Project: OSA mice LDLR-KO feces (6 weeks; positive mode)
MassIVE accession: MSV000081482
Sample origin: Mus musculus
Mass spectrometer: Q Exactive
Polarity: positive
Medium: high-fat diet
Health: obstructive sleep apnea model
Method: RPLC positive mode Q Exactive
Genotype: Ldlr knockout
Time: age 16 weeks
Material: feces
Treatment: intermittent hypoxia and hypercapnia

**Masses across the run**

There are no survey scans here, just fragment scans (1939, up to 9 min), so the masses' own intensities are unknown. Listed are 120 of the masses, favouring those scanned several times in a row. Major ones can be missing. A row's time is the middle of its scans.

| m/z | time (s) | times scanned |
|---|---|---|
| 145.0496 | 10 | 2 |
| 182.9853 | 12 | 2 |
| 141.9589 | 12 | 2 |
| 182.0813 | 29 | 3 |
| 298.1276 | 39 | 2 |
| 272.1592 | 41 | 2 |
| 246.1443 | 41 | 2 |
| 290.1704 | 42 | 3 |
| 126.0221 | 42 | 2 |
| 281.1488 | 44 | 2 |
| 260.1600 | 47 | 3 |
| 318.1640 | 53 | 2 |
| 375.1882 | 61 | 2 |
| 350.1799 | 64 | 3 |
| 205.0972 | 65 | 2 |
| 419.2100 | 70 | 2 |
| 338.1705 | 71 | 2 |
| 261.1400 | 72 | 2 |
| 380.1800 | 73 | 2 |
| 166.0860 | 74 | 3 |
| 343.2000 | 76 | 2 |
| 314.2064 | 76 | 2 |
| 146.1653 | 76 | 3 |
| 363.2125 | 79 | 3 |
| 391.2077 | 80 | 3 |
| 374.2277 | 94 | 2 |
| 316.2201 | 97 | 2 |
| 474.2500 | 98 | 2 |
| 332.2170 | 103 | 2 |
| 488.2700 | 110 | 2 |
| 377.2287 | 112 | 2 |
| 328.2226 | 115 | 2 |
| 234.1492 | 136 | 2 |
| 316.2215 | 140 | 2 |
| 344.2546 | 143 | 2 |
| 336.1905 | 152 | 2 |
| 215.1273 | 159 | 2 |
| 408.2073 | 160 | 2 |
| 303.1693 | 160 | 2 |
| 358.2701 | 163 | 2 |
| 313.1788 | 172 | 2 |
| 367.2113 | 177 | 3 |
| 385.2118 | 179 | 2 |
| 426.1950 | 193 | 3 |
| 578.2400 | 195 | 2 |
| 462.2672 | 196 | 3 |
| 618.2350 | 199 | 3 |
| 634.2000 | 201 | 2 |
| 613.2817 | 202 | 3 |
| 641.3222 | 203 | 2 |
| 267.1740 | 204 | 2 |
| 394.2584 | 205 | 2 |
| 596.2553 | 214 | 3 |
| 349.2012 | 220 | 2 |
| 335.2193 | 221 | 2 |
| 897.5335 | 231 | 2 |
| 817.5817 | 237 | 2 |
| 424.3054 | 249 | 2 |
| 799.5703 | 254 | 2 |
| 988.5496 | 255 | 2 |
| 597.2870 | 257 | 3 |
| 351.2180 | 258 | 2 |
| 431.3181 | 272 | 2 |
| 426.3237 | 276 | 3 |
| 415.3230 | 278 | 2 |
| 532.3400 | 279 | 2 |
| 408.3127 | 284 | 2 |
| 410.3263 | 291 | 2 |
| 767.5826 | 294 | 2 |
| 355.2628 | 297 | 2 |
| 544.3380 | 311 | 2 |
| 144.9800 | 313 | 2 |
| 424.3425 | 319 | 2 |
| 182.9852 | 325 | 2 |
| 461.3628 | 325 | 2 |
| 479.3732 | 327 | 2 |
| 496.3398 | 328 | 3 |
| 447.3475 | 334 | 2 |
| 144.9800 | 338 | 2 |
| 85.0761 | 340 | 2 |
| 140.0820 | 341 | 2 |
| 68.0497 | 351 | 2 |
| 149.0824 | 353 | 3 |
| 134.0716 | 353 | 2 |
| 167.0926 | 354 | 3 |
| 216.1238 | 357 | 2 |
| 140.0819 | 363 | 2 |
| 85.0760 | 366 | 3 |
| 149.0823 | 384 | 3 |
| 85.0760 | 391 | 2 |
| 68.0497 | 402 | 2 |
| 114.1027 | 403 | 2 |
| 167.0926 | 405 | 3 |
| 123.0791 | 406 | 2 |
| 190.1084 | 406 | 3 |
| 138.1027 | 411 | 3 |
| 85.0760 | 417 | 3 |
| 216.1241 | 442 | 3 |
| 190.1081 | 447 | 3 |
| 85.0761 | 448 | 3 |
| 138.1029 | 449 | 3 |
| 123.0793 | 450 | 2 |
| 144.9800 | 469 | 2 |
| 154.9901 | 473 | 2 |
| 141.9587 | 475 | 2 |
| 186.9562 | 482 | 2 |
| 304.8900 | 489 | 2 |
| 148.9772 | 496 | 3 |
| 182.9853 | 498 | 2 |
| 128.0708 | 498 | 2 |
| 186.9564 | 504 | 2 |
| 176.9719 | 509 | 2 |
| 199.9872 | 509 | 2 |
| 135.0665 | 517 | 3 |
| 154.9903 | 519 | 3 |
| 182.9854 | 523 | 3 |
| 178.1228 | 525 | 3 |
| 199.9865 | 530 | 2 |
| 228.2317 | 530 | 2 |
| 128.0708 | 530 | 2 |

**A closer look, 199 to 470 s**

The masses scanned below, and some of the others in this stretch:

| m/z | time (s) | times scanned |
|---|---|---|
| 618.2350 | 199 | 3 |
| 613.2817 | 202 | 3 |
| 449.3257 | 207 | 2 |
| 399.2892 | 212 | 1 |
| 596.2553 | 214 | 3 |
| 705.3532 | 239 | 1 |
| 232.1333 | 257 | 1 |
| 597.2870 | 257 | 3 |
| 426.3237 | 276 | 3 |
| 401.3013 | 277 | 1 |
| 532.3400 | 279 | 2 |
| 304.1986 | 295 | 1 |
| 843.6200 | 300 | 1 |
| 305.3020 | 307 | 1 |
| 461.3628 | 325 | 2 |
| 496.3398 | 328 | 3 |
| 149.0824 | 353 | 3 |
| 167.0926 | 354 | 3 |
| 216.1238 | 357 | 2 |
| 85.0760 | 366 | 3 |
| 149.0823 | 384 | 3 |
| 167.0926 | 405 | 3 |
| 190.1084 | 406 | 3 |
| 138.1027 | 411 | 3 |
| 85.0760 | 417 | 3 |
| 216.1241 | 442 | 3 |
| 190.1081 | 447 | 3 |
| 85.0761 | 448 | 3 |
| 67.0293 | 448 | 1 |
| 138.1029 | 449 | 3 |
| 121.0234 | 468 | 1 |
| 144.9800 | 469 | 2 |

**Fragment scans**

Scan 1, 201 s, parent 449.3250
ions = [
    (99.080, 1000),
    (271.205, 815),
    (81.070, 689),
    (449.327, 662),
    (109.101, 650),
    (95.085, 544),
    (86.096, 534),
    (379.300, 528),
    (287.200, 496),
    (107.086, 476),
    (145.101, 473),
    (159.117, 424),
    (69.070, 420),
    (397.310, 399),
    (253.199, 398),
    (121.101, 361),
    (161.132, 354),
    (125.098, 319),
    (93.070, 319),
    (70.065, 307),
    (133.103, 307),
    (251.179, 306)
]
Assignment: By mass alone: 161.132 C12H17+, 159.117 C12H15+, 145.101 C11H13+, 121.101 C9H13+, 109.101 C8H13+, 107.086 C8H11+, 95.085 C7H11+, 93.070 C7H9+, 86.096 C5H12N+, 81.070 C6H9+, 70.065 C4H8N+, 69.070 C5H9+. Commonly read as 86.096 (leucine or isoleucine immonium), 70.065 (proline immonium), though other structures fit.

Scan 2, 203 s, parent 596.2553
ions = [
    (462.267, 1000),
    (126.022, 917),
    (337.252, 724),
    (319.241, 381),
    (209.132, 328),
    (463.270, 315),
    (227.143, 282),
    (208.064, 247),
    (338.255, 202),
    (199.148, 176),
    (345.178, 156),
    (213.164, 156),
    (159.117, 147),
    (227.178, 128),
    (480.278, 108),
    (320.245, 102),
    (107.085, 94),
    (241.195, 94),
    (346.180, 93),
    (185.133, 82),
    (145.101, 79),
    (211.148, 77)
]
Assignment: Tentatively 3-Sulfocholyltaurine, CC(CCC(=O)NCCS(=O)(=O)O)C1CCC2C3C(O)CC4CC(OS(=O)(=O)O)CCC4(C)C3CC(O)C12C or a related isomer (C26H45NO10S2, [M+H]+). (p = 0.52).
Assigned peaks: 107.085 C8H11+; 126.022 C2H8NO3S+; 145.101 C11H13+; 159.117 C12H15+; 185.133 C14H17+; 199.148 C15H19+; 208.064 C7H14NO4S+; 209.132 C16H17+; 211.148 C16H19+; 213.164 C16H21+; 227.143 C16H19O+; 227.178 C17H23+; 241.195 C18H25+; 319.241 C24H31+; 337.252 C24H33O+; 462.267 C22H40NO9+; 480.278 C22H42NO10+
Ranked candidates for C26H45NO10S2 [M+H]+: 40% 3-Sulfocholyltaurine, CC(CCC(=O)NCCS(=O)(=O)O)C1CCC2C3C(O)CC4CC(OS(=O)(=O)O)CCC4(C)C3CC(O)C12C; 13% CC(CCC(=O)NCCS(=O)(=O)O)C1CCC2C3C(OS(=O)(=O)O)CC4CC(O)CCC4(C)C3CC(O)C12C; 6% CC(CCC(=O)NCCS(=O)(=O)O)C1CCC2C3C(OS(=O)(=O)O)C(O)C4CC(O)CCC4(C)C3CCC12C; 41% not listed

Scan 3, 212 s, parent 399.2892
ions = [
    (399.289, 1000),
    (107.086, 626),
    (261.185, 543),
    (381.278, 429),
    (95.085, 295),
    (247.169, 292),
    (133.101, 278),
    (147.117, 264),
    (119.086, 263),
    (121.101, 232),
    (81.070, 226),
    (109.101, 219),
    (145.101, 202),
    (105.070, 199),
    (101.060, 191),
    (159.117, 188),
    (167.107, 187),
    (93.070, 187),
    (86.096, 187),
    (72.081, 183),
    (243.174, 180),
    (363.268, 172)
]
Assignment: Losses from the precursor: H2O to 381.278, 2 H2O to 363.268. By mass alone: 159.117 C12H15+, 147.117 C11H15+, 145.101 C11H13+, 133.101 C10H13+, 121.101 C9H13+, 119.086 C9H11+, 109.101 C8H13+, 107.086 C8H11+, 105.070 C8H9+, 95.085 C7H11+, 93.070 C7H9+, 86.096 C5H12N+, 81.070 C6H9+, 72.081 C4H10N+. Commonly read as 86.096 (leucine or isoleucine immonium), though other structures fit.

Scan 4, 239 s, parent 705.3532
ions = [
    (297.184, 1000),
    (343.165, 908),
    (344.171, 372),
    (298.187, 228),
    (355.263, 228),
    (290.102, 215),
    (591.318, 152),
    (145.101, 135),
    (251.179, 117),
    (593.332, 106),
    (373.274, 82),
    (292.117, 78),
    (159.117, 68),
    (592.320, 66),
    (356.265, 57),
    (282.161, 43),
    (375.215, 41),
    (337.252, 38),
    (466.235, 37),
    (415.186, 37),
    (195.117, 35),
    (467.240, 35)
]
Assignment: By mass alone: 159.117 C12H15+, 145.101 C11H13+.

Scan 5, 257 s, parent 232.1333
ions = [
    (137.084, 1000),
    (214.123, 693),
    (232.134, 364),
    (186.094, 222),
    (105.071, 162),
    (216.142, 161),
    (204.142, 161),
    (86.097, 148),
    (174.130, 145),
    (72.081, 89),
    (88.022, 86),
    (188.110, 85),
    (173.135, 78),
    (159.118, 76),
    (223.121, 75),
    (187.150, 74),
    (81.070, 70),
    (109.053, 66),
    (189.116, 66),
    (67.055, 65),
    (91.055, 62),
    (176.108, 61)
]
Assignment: C14H18NO2+; most likely C14H17NO2 as [M+H]+. No structure assigned. (p = 0.81).
Assigned peaks: 67.055 C5H7+; 72.081 C4H10N+; 81.070 C6H9+; 86.097 C5H12N+; 91.055 C7H7+; 137.084 C8H11NO+•; 159.118 C12H15+ loss of C2H3NO2; 176.108 C11H14NO+ loss of C3H4O; 214.123 C14H16NO+ loss of H2O; 232.134 C14H18NO2+ (precursor)

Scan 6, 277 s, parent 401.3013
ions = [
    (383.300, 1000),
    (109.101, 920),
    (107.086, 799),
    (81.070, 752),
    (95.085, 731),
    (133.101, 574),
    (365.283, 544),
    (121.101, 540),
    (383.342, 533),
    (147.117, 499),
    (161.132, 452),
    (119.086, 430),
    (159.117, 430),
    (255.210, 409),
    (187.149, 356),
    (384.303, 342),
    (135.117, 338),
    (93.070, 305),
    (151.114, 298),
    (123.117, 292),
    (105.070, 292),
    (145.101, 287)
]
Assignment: The ion is C26H41O3+. (p = 1.00). Likely class: Steroids and steroid derivatives.
Assigned peaks: 81.070 C6H9+; 93.070 C7H9+; 95.085 C7H11+; 105.070 C8H9+; 107.086 C8H11+; 109.101 C8H13+; 119.086 C9H11+; 121.101 C9H13+; 123.117 C9H15+; 133.101 C10H13+; 135.117 C10H15+; 145.101 C11H13+; 147.117 C11H15+; 159.117 C12H15+; 161.132 C12H17+; 187.149 C14H19+; 255.210 C19H27+; 365.283 C26H37O+ loss of 2 H2O
Ranked candidates: 18% Inecalcitol, CC(CC#CC(C)(C)O)C1CCC2C(=CC=C3CC(O)CC(O)C3)CCCC21C as [M+H]+; 17% CCC1C(=O)C2C3CCC(C(C)CCC(=O)O)C3(C)CCC2C2(C)CCC(O)CC12 as [M+H-H2O]+; 4% CC=C1C(=O)C2C(CCC3(C)C(C(C)CCC(=O)O)CCC23)C2(C)CCCCC12 as [M+H]+; 4% CC(CCC(=O)O)C1CCC2C1(C)CCC13CC21C(O)C(C)C1CC(O)CCC13C as [M+H-H2O]+; 57% not listed

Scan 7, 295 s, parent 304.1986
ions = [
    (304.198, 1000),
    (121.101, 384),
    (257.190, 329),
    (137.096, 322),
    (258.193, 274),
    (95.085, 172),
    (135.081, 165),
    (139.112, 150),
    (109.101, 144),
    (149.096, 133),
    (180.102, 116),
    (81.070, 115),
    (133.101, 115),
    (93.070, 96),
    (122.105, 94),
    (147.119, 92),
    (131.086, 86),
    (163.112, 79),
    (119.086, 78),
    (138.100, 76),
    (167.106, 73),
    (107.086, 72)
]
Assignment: Losses from the precursor: CH2O2 to 258.193. By mass alone: 133.101 C10H13+, 121.101 C9H13+, 119.086 C9H11+, 109.101 C8H13+, 107.086 C8H11+, 95.085 C7H11+, 93.070 C7H9+, 81.070 C6H9+.

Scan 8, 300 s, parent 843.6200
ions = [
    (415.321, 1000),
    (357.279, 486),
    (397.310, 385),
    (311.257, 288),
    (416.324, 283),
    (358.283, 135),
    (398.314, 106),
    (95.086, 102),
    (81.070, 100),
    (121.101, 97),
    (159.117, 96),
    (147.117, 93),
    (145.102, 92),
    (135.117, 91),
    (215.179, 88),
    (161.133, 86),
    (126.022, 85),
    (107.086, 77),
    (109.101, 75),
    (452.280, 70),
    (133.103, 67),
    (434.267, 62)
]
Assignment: By mass alone: 161.133 C12H17+, 159.117 C12H15+, 147.117 C11H15+, 145.102 C11H13+, 135.117 C10H15+, 121.101 C9H13+, 109.101 C8H13+, 107.086 C8H11+, 95.086 C7H11+, 81.070 C6H9+.

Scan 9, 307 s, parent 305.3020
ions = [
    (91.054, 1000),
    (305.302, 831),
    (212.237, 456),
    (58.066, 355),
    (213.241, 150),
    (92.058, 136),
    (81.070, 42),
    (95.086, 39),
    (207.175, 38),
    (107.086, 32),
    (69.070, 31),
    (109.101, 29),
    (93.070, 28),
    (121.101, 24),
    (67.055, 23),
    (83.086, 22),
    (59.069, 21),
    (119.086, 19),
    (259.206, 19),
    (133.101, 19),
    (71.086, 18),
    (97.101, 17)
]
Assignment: Tentatively Benzododecinium, CCCCCCCCCCCC[N+](C)(C)Cc1ccccc1 or a related isomer (C21H38N, [M]+). The selected precursor is its M+1 isotope peak. (p = 0.62)

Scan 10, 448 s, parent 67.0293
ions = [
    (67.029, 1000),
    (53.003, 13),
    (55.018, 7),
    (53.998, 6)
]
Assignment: The ion is C3H3N2+. May be an in-source fragment.

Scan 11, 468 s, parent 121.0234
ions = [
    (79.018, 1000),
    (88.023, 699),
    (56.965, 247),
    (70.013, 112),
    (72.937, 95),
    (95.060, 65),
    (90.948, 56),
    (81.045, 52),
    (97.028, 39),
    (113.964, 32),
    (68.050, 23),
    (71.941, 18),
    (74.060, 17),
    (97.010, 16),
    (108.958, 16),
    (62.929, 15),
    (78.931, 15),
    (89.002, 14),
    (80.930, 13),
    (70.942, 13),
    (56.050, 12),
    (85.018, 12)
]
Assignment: Unassigned.

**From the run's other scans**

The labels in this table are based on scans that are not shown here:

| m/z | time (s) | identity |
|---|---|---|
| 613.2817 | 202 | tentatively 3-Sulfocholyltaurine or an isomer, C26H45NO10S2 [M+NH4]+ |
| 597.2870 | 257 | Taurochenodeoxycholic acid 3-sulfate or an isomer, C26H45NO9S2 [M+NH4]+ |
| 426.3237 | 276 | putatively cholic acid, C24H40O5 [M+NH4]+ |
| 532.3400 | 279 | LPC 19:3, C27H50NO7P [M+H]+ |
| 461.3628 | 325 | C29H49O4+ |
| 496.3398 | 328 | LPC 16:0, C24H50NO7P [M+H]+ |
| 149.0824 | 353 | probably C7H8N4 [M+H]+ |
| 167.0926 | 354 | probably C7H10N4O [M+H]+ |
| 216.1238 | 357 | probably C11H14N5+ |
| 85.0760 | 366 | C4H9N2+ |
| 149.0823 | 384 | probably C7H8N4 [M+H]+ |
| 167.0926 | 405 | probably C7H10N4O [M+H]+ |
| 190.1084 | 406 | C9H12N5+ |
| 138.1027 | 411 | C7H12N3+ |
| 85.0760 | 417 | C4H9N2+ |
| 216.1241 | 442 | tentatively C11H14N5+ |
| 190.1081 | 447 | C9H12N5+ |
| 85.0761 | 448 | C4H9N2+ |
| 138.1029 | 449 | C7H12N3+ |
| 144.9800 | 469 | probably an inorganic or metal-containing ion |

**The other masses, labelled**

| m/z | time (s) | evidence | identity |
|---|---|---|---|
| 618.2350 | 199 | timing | probably [M+Na]+ of the molecule that gives 613.2817 (tentatively 3-Sulfocholyltaurine or an isomer) |
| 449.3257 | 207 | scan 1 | no label |
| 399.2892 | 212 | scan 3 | no label |
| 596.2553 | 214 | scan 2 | tentatively 3-Sulfocholyltaurine or an isomer, C26H45NO10S2 [M+H]+ |
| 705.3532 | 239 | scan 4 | no label |
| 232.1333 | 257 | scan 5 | probably C14H17NO2 [M+H]+ |
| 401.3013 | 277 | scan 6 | C26H41O3+ |
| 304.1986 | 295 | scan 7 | no label |
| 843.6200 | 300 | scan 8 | no label |
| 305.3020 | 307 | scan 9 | perhaps an isotope peak of C21H38N+ |
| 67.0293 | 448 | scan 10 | probably C3H3N2+ |
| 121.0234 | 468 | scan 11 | no label |

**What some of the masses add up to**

- At 202 s, 2 masses probably come from one molecule, tentatively 3-Sulfocholyltaurine or an isomer (C26H45NO10S2): 613.2817 [M+NH4]+ and 618.2350 [M+Na]+.